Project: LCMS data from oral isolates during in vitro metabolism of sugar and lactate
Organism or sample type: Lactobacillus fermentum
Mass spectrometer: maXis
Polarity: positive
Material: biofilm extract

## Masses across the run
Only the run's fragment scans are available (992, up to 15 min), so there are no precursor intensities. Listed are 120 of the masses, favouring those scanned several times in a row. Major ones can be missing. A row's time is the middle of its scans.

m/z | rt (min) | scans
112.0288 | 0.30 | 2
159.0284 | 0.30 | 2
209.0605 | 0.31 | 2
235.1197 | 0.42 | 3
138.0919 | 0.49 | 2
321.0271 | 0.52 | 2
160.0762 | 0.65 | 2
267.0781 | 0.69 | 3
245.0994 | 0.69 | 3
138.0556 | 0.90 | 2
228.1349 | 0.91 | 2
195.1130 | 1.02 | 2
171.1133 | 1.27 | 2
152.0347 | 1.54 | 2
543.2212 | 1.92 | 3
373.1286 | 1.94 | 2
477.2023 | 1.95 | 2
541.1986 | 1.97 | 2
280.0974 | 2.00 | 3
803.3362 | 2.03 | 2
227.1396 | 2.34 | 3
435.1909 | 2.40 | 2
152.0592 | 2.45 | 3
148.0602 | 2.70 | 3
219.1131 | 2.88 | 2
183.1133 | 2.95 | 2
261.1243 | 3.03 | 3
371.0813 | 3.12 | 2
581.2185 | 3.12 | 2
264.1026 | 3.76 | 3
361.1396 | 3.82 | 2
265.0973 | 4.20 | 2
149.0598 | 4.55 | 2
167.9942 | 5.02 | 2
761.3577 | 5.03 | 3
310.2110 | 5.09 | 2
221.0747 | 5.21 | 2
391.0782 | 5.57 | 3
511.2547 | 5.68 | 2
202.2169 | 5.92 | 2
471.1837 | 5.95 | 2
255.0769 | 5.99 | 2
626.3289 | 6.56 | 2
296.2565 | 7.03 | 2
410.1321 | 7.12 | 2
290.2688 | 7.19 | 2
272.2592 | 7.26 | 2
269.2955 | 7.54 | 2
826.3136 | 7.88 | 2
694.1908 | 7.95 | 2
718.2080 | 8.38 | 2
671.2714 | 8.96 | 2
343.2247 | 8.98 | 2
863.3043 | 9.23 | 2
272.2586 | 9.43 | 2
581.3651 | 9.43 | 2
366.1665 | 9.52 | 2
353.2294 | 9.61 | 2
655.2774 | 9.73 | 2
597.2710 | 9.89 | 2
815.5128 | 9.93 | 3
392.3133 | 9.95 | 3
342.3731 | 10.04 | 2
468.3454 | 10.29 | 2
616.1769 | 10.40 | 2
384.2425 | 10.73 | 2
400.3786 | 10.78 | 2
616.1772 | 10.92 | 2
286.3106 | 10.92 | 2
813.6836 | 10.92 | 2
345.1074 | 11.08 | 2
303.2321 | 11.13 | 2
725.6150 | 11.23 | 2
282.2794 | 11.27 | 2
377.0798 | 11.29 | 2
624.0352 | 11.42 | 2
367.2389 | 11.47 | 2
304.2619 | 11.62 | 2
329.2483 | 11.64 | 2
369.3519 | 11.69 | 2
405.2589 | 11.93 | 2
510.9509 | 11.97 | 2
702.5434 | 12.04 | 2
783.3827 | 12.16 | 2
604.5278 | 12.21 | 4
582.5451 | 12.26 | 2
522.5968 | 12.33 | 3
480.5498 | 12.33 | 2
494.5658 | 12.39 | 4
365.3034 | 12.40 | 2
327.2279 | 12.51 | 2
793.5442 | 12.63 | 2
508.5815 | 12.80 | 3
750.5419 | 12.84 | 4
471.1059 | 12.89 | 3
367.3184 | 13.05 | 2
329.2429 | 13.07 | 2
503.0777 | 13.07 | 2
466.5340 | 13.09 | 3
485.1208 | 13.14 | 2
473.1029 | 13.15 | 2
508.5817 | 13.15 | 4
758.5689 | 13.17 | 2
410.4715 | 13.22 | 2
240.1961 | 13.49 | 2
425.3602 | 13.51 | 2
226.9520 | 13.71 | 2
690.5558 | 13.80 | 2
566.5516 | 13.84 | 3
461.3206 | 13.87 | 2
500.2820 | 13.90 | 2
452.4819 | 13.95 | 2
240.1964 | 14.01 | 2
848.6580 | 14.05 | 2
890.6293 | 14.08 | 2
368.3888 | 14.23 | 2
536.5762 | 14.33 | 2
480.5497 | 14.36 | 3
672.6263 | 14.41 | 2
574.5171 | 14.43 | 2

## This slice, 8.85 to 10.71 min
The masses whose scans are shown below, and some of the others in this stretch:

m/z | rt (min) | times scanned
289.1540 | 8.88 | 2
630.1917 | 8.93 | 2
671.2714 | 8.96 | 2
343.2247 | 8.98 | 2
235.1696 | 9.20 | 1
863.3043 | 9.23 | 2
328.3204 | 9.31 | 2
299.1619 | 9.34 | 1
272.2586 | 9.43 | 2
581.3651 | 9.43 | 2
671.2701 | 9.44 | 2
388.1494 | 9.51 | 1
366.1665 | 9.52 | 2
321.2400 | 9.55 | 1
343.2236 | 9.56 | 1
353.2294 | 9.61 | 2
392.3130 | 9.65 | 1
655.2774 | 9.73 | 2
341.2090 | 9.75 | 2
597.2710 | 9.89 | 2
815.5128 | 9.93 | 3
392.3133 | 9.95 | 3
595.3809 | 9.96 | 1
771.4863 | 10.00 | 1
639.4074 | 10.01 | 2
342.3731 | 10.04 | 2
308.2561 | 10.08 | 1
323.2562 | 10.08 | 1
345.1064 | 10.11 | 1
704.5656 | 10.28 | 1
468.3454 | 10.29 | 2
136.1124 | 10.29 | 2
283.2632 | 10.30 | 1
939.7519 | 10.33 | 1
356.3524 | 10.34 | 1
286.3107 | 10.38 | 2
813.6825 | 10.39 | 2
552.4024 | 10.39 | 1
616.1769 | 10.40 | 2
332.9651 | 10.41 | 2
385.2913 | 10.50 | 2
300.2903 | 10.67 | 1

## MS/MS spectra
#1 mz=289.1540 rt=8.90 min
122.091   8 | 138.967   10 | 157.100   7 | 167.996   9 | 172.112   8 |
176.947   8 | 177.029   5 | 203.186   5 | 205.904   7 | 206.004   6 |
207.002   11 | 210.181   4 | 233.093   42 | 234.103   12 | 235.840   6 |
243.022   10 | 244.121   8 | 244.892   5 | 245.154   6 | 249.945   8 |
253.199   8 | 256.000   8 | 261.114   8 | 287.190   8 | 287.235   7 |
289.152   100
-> Tentative composition C12H27NaO4P+. This scan alone may not settle the call.

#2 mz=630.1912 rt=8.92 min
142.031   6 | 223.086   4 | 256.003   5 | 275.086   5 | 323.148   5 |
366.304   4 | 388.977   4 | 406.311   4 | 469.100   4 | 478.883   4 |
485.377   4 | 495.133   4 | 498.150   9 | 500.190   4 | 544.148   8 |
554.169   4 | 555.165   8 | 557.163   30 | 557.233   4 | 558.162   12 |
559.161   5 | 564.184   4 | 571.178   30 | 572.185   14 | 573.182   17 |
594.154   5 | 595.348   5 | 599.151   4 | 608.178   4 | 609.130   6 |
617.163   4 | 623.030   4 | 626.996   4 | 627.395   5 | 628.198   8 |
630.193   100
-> Losses from the precursor: C5H8O4 to 498.150.

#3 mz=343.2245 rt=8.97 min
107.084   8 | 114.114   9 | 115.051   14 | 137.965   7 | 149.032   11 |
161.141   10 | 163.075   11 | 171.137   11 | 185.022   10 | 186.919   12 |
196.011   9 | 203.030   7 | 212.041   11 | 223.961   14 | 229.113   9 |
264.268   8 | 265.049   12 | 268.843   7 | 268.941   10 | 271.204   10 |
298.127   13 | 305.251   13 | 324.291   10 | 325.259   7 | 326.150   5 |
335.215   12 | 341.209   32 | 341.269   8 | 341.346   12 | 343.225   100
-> Tentative composition C20H32NaO3+. This ion alone may not settle the call.

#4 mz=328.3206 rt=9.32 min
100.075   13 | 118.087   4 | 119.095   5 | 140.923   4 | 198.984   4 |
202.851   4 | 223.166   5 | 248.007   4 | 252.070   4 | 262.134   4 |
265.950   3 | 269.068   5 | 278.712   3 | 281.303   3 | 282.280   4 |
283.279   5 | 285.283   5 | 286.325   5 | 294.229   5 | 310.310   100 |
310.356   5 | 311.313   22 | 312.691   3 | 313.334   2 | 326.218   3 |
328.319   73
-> Tentative composition C20H42NO2+. Confidence 0.87.
Peaks:
m/z 328.319 C20H42NO2+ precursor
m/z 310.310 C20H40NO+
m/z 282.280 C18H36NO+
m/z 118.087 C5H12NO2+
m/z 100.075 C5H10NO+

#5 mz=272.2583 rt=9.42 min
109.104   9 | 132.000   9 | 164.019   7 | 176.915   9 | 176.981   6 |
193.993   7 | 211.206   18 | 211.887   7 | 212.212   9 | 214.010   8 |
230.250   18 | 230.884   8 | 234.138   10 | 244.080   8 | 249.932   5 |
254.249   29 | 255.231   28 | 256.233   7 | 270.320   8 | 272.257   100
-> The ion is C16H34NO2+.

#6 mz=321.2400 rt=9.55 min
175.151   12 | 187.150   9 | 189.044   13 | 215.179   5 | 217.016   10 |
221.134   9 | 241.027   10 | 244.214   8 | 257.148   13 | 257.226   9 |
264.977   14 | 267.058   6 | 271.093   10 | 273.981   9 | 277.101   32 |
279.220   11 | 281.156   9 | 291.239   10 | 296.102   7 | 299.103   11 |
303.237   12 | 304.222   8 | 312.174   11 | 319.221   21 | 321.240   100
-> Tentative composition C20H33O3+. This scan alone may not settle the call. Some main peaks are unassigned, so the spectrum may be mixed.

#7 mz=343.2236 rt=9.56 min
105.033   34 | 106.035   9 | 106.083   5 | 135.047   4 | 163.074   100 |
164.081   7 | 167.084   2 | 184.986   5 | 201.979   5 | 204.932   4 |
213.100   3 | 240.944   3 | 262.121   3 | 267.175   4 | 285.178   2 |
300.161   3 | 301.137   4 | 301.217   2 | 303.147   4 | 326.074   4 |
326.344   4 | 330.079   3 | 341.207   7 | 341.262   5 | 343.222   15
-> [M+Na]+ of C20H32O3; best candidate, uncertain: Grindelic acid, CC1=CCC2C(C)(C)CCCC2(C)C12CCC(C)(CC(=O)O)O2. This scan alone may not settle the call. Confidence 0.54.
Ranked candidates for C20H32O3 [M+Na]+:
Grindelic acid, CC1=CCC2C(C)(C)CCCC2(C)C12CCC(C)(CC(=O)O)O2, p=54%
not listed, p=46%
Peaks:
m/z 343.222 C20H32NaO3+ precursor
m/z 105.033 C7H5O+

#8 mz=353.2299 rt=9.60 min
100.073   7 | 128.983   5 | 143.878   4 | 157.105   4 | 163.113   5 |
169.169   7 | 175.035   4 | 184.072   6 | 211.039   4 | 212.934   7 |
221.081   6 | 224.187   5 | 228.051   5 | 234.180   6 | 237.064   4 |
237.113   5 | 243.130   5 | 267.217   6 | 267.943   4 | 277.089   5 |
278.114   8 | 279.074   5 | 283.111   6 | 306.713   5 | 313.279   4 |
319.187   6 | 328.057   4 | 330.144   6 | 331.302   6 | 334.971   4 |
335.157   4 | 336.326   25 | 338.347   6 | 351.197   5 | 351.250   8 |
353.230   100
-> Losses from the precursor: C5H7NO3 to 224.187. Fragments with one fitting formula: 169.169 C10H21N2+.

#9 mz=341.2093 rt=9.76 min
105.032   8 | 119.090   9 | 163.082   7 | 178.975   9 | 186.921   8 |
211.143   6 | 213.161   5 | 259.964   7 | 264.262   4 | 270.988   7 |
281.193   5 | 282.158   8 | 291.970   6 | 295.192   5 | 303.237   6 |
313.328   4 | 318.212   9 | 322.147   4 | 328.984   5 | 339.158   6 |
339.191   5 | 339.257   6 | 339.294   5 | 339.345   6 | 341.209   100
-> Tentative composition C22H29O3+. This scan alone may not settle the call.

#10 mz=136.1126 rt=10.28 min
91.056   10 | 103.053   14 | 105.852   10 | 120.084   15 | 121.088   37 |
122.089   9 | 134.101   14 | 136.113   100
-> The ion is C9H14N+. This scan alone may not settle the call.

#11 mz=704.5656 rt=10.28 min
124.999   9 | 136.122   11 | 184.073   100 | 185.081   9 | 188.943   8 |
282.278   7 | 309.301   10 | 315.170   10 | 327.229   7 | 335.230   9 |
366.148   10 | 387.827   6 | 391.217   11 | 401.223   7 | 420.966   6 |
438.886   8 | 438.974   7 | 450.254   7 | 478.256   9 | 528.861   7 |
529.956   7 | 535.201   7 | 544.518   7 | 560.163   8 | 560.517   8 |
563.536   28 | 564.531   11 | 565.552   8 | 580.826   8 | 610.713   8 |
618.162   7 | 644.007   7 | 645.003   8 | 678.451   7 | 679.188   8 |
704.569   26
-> Level 3: PC O-31:1 | C39H78NO7P | [M+H]+.
Peaks:
m/z 563.536 C37H71O3+
m/z 560.517 C33H71NO3P+
m/z 282.278 C18H36NO+
m/z 185.081 C9H13O4+
m/z 184.073 C5H15NO4P+
m/z 124.999 C2H6O4P+

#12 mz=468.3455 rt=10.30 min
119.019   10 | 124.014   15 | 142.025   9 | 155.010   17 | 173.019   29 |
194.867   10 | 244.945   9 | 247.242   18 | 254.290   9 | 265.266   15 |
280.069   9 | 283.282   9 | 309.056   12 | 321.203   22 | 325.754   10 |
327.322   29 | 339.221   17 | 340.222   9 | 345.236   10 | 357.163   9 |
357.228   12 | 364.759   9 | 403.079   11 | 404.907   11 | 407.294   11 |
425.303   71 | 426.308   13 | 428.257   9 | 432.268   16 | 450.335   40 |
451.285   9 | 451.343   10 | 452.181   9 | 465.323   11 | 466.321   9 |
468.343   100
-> The ion is C23H51NO6P+. This scan alone may not settle the call.

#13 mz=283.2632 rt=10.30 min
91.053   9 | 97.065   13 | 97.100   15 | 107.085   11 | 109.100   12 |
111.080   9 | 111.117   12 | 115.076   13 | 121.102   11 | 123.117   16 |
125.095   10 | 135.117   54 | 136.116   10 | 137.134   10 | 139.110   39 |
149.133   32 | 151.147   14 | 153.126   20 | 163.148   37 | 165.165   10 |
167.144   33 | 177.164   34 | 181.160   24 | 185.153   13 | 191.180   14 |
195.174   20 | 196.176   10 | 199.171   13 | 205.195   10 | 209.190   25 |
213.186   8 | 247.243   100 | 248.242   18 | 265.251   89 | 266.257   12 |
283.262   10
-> The ion is C18H35O2+. Confidence 1.00.
Peaks:
m/z 283.262 C18H35O2+ precursor
m/z 265.251 C18H33O+
m/z 247.243 C18H31+
m/z 213.186 C13H25O2+
m/z 209.190 C14H25O+
m/z 205.195 C15H25+
m/z 199.171 C12H23O2+
m/z 195.174 C13H23O+
m/z 185.153 C11H21O2+
m/z 181.160 C12H21O+
m/z 167.144 C11H19O+
m/z 165.165 C12H21+
m/z 153.126 C10H17O+
m/z 151.147 C11H19+
m/z 149.133 C11H17+
m/z 139.110 C9H15O+
m/z 137.134 C10H17+
m/z 135.117 C10H15+
m/z 125.095 C8H13O+
m/z 123.117 C9H15+
m/z 121.102 C9H13+
m/z 115.076 C6H11O2+
m/z 111.117 C8H15+
m/z 111.080 C7H11O+
m/z 109.100 C8H13+
m/z 107.085 C8H11+
m/z 97.100 C7H13+
m/z 97.065 C6H9O+
m/z 91.053 C7H7+

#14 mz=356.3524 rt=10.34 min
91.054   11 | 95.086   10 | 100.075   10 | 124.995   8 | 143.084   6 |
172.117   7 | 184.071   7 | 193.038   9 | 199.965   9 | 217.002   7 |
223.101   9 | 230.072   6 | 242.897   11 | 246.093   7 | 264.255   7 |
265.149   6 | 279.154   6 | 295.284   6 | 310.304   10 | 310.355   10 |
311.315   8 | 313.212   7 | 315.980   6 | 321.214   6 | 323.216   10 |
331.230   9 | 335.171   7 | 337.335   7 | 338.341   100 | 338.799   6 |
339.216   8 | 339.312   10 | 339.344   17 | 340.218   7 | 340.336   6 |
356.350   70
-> The ion is C22H46NO2+. Confidence 0.95.
Peaks:
m/z 356.350 C22H46NO2+ precursor
m/z 338.341 C22H44NO+
m/z 100.075 C5H10NO+
m/z 95.086 C7H11+
m/z 91.054 C7H7+

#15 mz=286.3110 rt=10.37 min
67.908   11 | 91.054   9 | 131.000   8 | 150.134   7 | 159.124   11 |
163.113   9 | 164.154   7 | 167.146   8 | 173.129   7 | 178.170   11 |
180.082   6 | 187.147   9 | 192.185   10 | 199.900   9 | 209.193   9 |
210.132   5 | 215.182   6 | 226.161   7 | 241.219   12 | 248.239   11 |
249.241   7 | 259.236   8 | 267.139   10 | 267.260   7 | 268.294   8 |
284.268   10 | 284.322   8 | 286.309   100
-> Tentative composition C18H40NO+. This scan alone may not settle the call.

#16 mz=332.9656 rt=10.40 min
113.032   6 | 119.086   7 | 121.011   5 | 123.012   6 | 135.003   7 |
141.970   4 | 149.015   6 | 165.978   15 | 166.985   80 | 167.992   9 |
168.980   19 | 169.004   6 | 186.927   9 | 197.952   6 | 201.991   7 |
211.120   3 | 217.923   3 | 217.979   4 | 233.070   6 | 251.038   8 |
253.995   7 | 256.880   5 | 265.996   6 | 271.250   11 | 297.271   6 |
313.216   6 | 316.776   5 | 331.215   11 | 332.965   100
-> Likely inorganic or metal-containing ion. This scan alone may not settle the call. Confidence 0.78.

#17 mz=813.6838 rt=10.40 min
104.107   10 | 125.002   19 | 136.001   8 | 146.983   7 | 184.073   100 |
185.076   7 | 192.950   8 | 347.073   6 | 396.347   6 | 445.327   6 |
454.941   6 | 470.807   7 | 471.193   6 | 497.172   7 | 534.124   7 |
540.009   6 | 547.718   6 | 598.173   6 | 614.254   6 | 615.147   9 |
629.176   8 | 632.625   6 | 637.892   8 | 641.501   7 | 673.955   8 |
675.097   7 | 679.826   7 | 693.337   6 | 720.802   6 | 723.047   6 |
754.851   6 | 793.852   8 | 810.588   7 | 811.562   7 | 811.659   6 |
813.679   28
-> Likely formula C47H93N2O6P ([M+H]+, ion C47H94N2O6P+). Confidence 0.75.
Peaks:
m/z 813.679 C47H94N2O6P+ precursor
m/z 641.501 C36H70N2O5P+
m/z 396.347 C24H46NO3+
m/z 146.983 C4H4O4P+
m/z 104.107 C5H14NO+

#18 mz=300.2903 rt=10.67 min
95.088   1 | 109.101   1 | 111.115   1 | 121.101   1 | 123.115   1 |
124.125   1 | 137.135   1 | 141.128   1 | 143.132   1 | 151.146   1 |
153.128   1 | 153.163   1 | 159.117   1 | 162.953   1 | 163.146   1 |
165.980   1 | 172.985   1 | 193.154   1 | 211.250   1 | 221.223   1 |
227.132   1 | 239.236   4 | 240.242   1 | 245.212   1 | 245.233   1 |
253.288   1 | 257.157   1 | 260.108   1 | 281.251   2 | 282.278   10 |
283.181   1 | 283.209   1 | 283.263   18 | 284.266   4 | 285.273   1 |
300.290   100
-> Likely formula C18H37NO2 ([M+H]+, ion C18H38NO2+). Confidence 0.94.
Ranked candidates for C18H37NO2 [M+H]+:
Palmitoylethanolamide, CCCCCCCCCCCCCCCC(=O)NCCO, p=16%
not listed, p=84%
Peaks:
m/z 300.290 C18H38NO2+ precursor
m/z 283.263 C18H35O2+
m/z 282.278 C18H36NO+
m/z 239.236 C16H31O+
m/z 141.128 C9H17O+
m/z 123.115 C9H15+
m/z 109.101 C8H13+

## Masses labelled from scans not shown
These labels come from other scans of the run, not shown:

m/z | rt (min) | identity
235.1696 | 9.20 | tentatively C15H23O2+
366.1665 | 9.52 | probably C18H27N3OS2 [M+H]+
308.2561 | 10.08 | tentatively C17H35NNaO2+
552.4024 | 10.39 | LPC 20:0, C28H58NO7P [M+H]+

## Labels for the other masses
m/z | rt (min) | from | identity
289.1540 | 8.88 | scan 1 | tentatively C12H27NaO4P+
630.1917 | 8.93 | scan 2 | unassigned
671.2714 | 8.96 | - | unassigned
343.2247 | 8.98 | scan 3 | tentatively C20H32NaO3+
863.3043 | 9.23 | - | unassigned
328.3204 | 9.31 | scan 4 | tentatively C20H42NO2+
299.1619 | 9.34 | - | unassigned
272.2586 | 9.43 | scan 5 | probably C16H34NO2+
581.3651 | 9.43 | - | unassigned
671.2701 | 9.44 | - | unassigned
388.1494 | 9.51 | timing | probably [M+Na]+ of the molecule that gives 366.1665 (C18H27N3OS2)
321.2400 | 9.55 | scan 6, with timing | probably [M+H]+ of the molecule that gives 343.2236 (tentatively Grindelic acid)
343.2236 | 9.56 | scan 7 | tentatively Grindelic acid, C20H32O3 [M+Na]+
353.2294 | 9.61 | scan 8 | unassigned
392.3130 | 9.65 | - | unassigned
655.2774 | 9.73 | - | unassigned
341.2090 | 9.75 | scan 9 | tentatively C22H29O3+
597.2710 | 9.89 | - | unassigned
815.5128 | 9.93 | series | probably an ethoxylated polymer, in a series with steps of C2H4O
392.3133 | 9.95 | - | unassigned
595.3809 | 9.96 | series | probably an ethoxylated polymer, in a series with steps of C2H4O
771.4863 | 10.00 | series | probably an ethoxylated polymer, in a series with steps of C2H4O
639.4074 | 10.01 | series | probably an ethoxylated polymer, in a series with steps of C2H4O
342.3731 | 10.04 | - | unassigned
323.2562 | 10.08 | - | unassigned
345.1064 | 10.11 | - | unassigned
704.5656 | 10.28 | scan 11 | PC O-31:1, C39H78NO7P [M+H]+
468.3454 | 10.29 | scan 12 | probably C23H51NO6P+
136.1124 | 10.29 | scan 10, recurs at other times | probably C9H14N+ (perhaps background, or a peak's tail)
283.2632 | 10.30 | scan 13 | C18H35O2+
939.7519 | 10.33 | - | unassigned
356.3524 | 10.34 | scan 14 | C22H46NO2+
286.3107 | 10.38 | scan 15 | tentatively C18H40NO+
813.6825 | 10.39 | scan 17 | probably C47H93N2O6P [M+H]+
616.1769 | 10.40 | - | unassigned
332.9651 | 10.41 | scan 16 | probably an inorganic or metal-containing ion
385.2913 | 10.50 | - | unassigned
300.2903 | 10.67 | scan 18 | probably C18H37NO2 [M+H]+

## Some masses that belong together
- At 9.52 min, 2 masses probably come from one molecule, C18H27N3OS2: 366.1665 [M+H]+ and 388.1494 [M+Na]+.
- At 9.56 min, 2 masses probably come from one molecule, tentatively Grindelic acid (C20H32O3): 343.2236 [M+Na]+ and 321.2400 [M+H]+.